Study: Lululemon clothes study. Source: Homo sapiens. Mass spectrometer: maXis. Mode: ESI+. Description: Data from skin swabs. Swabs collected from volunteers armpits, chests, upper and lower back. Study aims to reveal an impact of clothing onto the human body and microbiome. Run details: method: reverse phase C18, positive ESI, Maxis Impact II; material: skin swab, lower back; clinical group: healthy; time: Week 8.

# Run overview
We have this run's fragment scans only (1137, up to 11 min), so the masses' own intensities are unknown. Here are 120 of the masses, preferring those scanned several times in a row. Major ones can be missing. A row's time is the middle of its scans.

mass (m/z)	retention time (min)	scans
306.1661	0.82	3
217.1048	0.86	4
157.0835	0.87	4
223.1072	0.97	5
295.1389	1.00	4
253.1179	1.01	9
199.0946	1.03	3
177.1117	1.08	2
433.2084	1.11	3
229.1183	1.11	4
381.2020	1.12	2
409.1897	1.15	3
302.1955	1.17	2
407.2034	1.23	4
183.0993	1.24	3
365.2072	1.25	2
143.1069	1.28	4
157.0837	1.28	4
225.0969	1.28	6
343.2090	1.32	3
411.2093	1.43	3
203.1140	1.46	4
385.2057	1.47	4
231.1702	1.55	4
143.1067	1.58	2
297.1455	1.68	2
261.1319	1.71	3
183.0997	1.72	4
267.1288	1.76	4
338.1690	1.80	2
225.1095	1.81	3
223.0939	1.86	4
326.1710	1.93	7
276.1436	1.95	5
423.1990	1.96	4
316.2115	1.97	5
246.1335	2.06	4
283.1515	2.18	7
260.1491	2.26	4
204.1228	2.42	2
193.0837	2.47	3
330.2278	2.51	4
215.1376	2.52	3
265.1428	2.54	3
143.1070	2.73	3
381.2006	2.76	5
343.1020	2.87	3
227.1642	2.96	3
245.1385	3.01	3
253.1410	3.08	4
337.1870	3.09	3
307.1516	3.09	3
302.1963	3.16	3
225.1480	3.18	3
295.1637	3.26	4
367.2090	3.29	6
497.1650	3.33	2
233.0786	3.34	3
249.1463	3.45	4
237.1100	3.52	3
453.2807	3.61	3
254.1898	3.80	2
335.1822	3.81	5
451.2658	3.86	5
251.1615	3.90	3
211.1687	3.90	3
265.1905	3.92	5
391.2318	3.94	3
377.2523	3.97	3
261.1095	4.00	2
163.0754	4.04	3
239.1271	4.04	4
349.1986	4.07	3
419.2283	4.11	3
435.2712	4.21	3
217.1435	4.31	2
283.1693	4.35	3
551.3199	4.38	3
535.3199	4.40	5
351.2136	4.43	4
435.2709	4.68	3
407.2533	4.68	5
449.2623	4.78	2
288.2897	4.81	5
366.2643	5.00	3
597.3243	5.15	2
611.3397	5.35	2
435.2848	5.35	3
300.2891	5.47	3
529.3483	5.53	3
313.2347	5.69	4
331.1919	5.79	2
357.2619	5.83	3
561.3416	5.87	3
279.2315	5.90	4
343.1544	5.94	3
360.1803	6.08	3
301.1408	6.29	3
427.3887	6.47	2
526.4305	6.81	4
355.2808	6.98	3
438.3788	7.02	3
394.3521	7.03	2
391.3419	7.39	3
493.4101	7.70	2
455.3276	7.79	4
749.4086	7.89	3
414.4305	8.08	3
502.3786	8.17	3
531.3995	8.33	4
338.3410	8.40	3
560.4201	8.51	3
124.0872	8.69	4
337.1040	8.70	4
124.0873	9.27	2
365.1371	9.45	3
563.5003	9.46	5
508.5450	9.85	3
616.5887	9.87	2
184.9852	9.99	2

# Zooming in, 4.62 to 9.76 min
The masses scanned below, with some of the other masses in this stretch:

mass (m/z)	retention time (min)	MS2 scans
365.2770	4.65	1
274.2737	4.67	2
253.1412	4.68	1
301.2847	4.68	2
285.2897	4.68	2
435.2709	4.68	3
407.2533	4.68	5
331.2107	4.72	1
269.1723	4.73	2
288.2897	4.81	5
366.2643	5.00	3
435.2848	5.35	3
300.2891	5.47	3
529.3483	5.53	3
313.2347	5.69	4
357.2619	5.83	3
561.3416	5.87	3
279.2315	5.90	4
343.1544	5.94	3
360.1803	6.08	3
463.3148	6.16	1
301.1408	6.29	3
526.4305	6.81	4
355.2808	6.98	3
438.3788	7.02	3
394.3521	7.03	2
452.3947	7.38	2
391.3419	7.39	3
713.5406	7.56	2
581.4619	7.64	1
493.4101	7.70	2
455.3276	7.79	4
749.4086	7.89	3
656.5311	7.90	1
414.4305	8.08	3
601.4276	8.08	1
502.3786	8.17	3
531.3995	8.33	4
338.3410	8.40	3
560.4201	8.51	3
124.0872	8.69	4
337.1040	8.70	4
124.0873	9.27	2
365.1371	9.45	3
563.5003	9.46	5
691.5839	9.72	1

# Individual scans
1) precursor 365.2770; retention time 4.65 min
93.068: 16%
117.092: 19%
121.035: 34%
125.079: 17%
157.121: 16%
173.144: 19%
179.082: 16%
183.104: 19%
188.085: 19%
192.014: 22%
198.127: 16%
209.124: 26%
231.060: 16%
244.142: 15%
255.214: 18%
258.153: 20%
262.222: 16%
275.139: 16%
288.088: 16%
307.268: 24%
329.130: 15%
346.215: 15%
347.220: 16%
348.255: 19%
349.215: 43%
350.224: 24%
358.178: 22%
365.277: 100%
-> Best ion formula, uncertain: C19H38N2NaO3+. A better scan would help confirm this. Some main peaks are unassigned, so the spectrum may be mixed.

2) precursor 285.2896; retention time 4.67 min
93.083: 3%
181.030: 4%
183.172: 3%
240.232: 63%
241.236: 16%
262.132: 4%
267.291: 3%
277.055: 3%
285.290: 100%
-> C17H37N2O+; most likely C17H36N2O as [M+H]+. No structure assigned. A better scan would help confirm this.
Peak assignments: 183.172: C12H23O+; 240.232: C15H30NO+ (loss of C2H7N); 285.290: precursor
Candidates for C17H36N2O [M+H]+, with the chance of each: N-[2-(dimethylamino)ethyl]tridecanamide, CCCCCCCCCCCCC(=O)NCCN(C)C, p=0.06; N-[3-(Dimethylamino)propyl]dodecanamide, CCCCCCCCCCCC(=O)NCCCN(C)C, p=0.04; N-[3-(ethylamino)propyl]dodecanamide, CCCCCCCCCCCC(=O)NCCCNCC, p=0.04; none of these, p=0.86

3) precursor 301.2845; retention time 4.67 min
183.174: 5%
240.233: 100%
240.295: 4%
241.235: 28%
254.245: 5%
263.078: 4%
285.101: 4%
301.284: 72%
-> C17H37N2O2+; most likely C17H36N2O2 as [M+H]+. No structure assigned. A better scan would help confirm this.
Peak assignments: 183.174: C12H23O+; 240.233: C15H30NO+ (loss of C2H7NO); 254.245: C16H32NO+ (loss of CH5NO); 301.284: precursor
Candidates for C17H36N2O2 [M+H]+, with the chance of each: lauramidopropyl dimethylamine oxide, CCCCCCCCCCCC(=O)NCCC[N+](C)(C)[O-], p=0.45; none of these, p=0.55

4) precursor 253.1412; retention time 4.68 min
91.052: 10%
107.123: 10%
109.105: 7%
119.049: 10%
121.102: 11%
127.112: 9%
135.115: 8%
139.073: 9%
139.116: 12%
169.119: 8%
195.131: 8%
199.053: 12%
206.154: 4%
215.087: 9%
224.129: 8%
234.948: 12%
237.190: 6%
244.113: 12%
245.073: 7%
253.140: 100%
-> Ion formula C12H22NaO4+; adduct and structure open. Another ion of the same compound would help confirm this.

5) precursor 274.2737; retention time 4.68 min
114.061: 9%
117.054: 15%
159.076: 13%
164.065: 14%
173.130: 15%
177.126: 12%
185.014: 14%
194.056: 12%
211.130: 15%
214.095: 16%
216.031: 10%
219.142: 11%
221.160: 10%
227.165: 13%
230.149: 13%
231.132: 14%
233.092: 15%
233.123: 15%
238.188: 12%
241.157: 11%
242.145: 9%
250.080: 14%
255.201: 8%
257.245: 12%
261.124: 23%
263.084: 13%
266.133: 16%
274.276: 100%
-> Best ion formula, uncertain: C16H36NO2+. Some main peaks are unassigned, so the spectrum may be mixed.

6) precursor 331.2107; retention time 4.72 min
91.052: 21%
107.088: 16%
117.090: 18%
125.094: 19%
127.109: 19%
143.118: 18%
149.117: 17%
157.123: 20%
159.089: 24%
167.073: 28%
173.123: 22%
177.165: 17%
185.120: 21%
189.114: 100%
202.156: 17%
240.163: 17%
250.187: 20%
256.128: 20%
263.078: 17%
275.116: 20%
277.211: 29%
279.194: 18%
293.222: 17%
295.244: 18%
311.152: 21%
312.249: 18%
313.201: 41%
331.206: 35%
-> Best ion formula, uncertain: C17H31O6+. The call may need more than this one scan. Some main peaks are unassigned, so the spectrum may be mixed.

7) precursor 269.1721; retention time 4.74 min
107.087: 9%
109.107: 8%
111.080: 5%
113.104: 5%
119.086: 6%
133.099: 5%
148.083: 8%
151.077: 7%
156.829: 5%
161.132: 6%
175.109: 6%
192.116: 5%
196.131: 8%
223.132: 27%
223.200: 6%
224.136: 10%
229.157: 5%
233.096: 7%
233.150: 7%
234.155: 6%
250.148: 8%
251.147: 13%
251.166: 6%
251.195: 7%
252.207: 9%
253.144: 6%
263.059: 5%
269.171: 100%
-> Precursor loses 2 H2O to 233.150, C2H6O to 223.132. Low-mass fragments fit 107.087 C8H11+. Formula: undetermined. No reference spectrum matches.

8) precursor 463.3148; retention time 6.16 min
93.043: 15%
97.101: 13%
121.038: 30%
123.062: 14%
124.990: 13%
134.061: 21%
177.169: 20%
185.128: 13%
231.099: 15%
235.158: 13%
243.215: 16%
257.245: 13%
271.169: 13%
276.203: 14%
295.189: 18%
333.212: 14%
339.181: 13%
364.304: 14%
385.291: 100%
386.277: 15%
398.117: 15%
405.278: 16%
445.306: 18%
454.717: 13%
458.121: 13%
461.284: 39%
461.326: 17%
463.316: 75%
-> Precursor loses H2O to 445.306. Low-mass fragments fit 97.101 C7H13+. Formula: undetermined. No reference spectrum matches.

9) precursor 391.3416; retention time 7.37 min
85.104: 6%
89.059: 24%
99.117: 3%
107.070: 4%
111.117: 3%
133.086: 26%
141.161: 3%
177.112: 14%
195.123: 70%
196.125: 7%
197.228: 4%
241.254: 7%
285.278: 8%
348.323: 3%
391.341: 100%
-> C22H47O5+; most likely C22H46O5 as [M+H]+. No structure assigned.
Peak assignments: 99.117: C7H15+; 107.070: C4H11O3+; 111.117: C8H15+; 195.123: C8H19O5+; 197.228: C14H29+; 241.254: C16H33O+; 285.278: C18H37O2+; 391.341: precursor
Candidates for C22H46O5 [M+H]+, with the chance of each: 2-[2-[2-(2-tetradecoxyethoxy)ethoxy]ethoxy]ethanol, CCCCCCCCCCCCCCOCCOCCOCCOCCO, p=0.48; none of these, p=0.52

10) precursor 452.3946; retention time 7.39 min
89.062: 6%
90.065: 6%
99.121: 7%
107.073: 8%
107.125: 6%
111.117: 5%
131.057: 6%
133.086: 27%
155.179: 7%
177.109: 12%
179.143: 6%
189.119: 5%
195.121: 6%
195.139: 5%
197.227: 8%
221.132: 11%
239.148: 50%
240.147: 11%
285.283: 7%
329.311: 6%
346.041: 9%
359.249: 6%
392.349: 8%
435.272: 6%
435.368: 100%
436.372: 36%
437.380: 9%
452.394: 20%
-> C24H54NO6+; most likely C24H50O6 as [M+NH4]+. No structure assigned. Class: Organooxygen compounds.
Peak assignments: 111.117: C8H15+; 155.179: C11H23+; 179.143: C12H19O+; 195.121: C8H19O5+; 195.139: C12H19O2+; 197.227: C14H29+; 239.148: C10H23O6+; 240.147: C9H22NO6+; 435.368: C24H51O6+ (loss of NH3); 452.394: precursor
Candidates for C24H50O6 [M+NH4]+, with the chance of each: CCCCCCCCCCCCCCOCCOCCOCCOCCOCCO, p=0.52; none of these, p=0.48

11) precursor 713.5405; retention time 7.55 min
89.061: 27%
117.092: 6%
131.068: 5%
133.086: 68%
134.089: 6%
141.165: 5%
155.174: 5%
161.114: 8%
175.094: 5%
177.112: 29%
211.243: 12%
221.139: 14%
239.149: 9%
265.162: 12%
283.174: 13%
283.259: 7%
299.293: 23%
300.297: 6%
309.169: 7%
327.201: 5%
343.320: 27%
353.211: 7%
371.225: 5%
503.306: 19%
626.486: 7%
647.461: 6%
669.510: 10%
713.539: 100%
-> C37H77O12+; most likely C37H76O12 as [M+H]+. No structure assigned.
Peak assignments: 89.061: C4H9O2+; 117.092: C6H13O2+; 133.086: C6H13O3+; 141.165: C10H21+; 177.112: C8H17O4+; 211.243: C15H31+; 221.139: C10H21O5+; 239.149: C10H23O6+; 283.174: C12H27O7+; 299.293: C19H39O2+; 309.169: C17H25O5+; 327.201: C14H31O8+; 343.320: C21H43O3+; 353.211: C23H29O3+; 503.306: C22H47O12+; 669.510: C35H73O11+ (loss of C2H4O); 713.539: precursor
Candidates for C37H76O12 [M+H]+, with the chance of each: CCCCCCCCCCCCCCCOCCOCCOCCOCCOCCOCCOCCOCCOCCOCCOCCO, p=0.16; none of these, p=0.84

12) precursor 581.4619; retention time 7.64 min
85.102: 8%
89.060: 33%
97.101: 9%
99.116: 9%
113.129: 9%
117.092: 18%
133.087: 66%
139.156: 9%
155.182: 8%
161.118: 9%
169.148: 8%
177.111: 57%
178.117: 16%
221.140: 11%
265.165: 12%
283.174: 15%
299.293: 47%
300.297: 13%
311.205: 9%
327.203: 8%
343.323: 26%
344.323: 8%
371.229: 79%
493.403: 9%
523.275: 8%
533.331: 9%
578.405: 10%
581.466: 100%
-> C31H65O9+; most likely C31H64O9 as [M+H]+. No structure assigned.
Peak assignments: 85.102: C6H13+; 97.101: C7H13+; 99.116: C7H15+; 117.092: C6H13O2+; 161.118: C8H17O3+; 265.165: C12H25O6+; 283.174: C12H27O7+; 299.293: C19H39O2+; 311.205: C14H31O7+; 327.203: C14H31O8+; 343.323: C21H43O3+; 371.229: C16H35O9+; 581.466: precursor
Candidates for C31H64O9 [M+H]+, with the chance of each: CCCCCCCCCCCCCCCOCCOCCOCCOCCOCCOCCOCCOCCO, p=0.28; none of these, p=0.72

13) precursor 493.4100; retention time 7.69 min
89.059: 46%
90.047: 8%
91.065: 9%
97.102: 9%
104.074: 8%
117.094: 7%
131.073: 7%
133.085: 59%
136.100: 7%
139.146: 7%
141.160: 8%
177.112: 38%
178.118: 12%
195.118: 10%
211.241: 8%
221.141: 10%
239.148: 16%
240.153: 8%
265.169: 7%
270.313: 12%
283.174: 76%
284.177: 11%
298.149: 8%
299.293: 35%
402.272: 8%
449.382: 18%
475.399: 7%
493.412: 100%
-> C27H57O7+; most likely C27H56O7 as [M+H]+. No structure assigned.
Peak assignments: 97.102: C7H13+; 211.241: C15H31+; 239.148: C10H23O6+; 283.174: C12H27O7+; 299.293: C19H39O2+; 449.382: C25H53O6+ (loss of C2H4O); 475.399: C27H55O6+ (loss of H2O); 493.412: precursor
Candidates for C27H56O7 [M+H]+, with the chance of each: CCCCCCCCCCCCCCCOCCOCCOCCOCCOCCOCCO, p=0.45; CC(C)CCCC(C)CCCC(C)CCOCCOCCOCCOCCOCCOCCO, p=0.04; none of these, p=0.51

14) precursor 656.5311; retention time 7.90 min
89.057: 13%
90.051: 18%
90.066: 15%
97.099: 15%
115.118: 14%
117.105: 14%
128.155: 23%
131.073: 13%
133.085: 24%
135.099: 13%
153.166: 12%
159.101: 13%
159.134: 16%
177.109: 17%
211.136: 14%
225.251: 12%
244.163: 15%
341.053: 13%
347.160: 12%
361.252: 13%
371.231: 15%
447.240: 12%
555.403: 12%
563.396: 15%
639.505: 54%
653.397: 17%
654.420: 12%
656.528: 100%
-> Precursor loses NH3 to 639.505. Formula: undetermined. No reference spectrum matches.

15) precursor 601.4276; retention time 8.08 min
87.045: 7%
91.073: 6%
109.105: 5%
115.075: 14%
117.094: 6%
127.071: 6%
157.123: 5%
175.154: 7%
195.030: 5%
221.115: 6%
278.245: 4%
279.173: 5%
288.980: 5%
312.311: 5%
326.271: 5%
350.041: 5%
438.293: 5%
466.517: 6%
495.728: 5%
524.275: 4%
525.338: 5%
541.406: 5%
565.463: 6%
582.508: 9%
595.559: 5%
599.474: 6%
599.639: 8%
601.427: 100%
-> Precursor loses C2H4O2 to 541.406. Low-mass fragments fit 87.045 C4H7O2+. Formula: undetermined. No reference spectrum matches.

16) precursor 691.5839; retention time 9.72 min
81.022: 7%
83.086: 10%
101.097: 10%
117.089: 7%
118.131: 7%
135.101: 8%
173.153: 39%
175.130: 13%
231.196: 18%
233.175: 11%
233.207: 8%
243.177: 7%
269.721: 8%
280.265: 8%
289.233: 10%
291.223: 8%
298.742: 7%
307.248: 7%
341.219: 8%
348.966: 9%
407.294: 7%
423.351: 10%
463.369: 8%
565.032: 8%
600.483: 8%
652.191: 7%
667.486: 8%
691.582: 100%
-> Low-mass fragments fit 135.101 C6H15O3+, 83.086 C6H11+. Formula: undetermined. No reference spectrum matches.

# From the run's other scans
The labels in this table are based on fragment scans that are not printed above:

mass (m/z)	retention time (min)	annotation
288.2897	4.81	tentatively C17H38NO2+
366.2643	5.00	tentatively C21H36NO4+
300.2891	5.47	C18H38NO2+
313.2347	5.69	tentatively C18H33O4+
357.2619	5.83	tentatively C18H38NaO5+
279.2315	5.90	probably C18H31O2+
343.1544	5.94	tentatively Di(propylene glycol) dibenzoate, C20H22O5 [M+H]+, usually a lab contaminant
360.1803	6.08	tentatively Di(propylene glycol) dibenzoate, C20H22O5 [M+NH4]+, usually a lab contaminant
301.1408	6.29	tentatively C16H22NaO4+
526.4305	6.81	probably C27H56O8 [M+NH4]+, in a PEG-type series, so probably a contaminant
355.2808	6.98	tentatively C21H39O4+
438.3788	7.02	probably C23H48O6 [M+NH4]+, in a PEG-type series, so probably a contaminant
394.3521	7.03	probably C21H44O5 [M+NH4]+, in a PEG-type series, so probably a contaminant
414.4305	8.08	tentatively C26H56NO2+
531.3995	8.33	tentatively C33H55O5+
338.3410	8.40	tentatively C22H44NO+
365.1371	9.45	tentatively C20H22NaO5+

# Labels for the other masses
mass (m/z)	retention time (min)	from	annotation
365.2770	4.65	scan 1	tentatively C19H38N2NaO3+ (the spectrum may be mixed)
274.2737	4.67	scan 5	tentatively C16H36NO2+ (the spectrum may be mixed)
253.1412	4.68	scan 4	probably C12H22NaO4+
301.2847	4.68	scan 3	probably C17H36N2O2 [M+H]+
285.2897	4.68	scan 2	probably C17H36N2O [M+H]+
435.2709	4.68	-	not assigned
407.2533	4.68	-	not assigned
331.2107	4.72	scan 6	tentatively C17H31O6+ (the spectrum may be mixed)
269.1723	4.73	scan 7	not assigned
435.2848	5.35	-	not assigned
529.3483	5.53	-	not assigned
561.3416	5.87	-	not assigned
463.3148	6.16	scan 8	not assigned
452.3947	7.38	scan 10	probably C24H50O6 [M+NH4]+
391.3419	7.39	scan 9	probably C22H46O5 [M+H]+
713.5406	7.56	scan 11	probably C37H76O12 [M+H]+
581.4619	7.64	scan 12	probably C31H64O9 [M+H]+
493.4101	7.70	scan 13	probably C27H56O7 [M+H]+
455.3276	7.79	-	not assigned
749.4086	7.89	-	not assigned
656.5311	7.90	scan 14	not assigned
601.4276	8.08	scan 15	not assigned
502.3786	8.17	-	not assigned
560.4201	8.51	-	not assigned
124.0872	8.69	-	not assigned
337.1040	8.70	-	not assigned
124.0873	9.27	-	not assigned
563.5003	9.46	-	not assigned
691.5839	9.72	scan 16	not assigned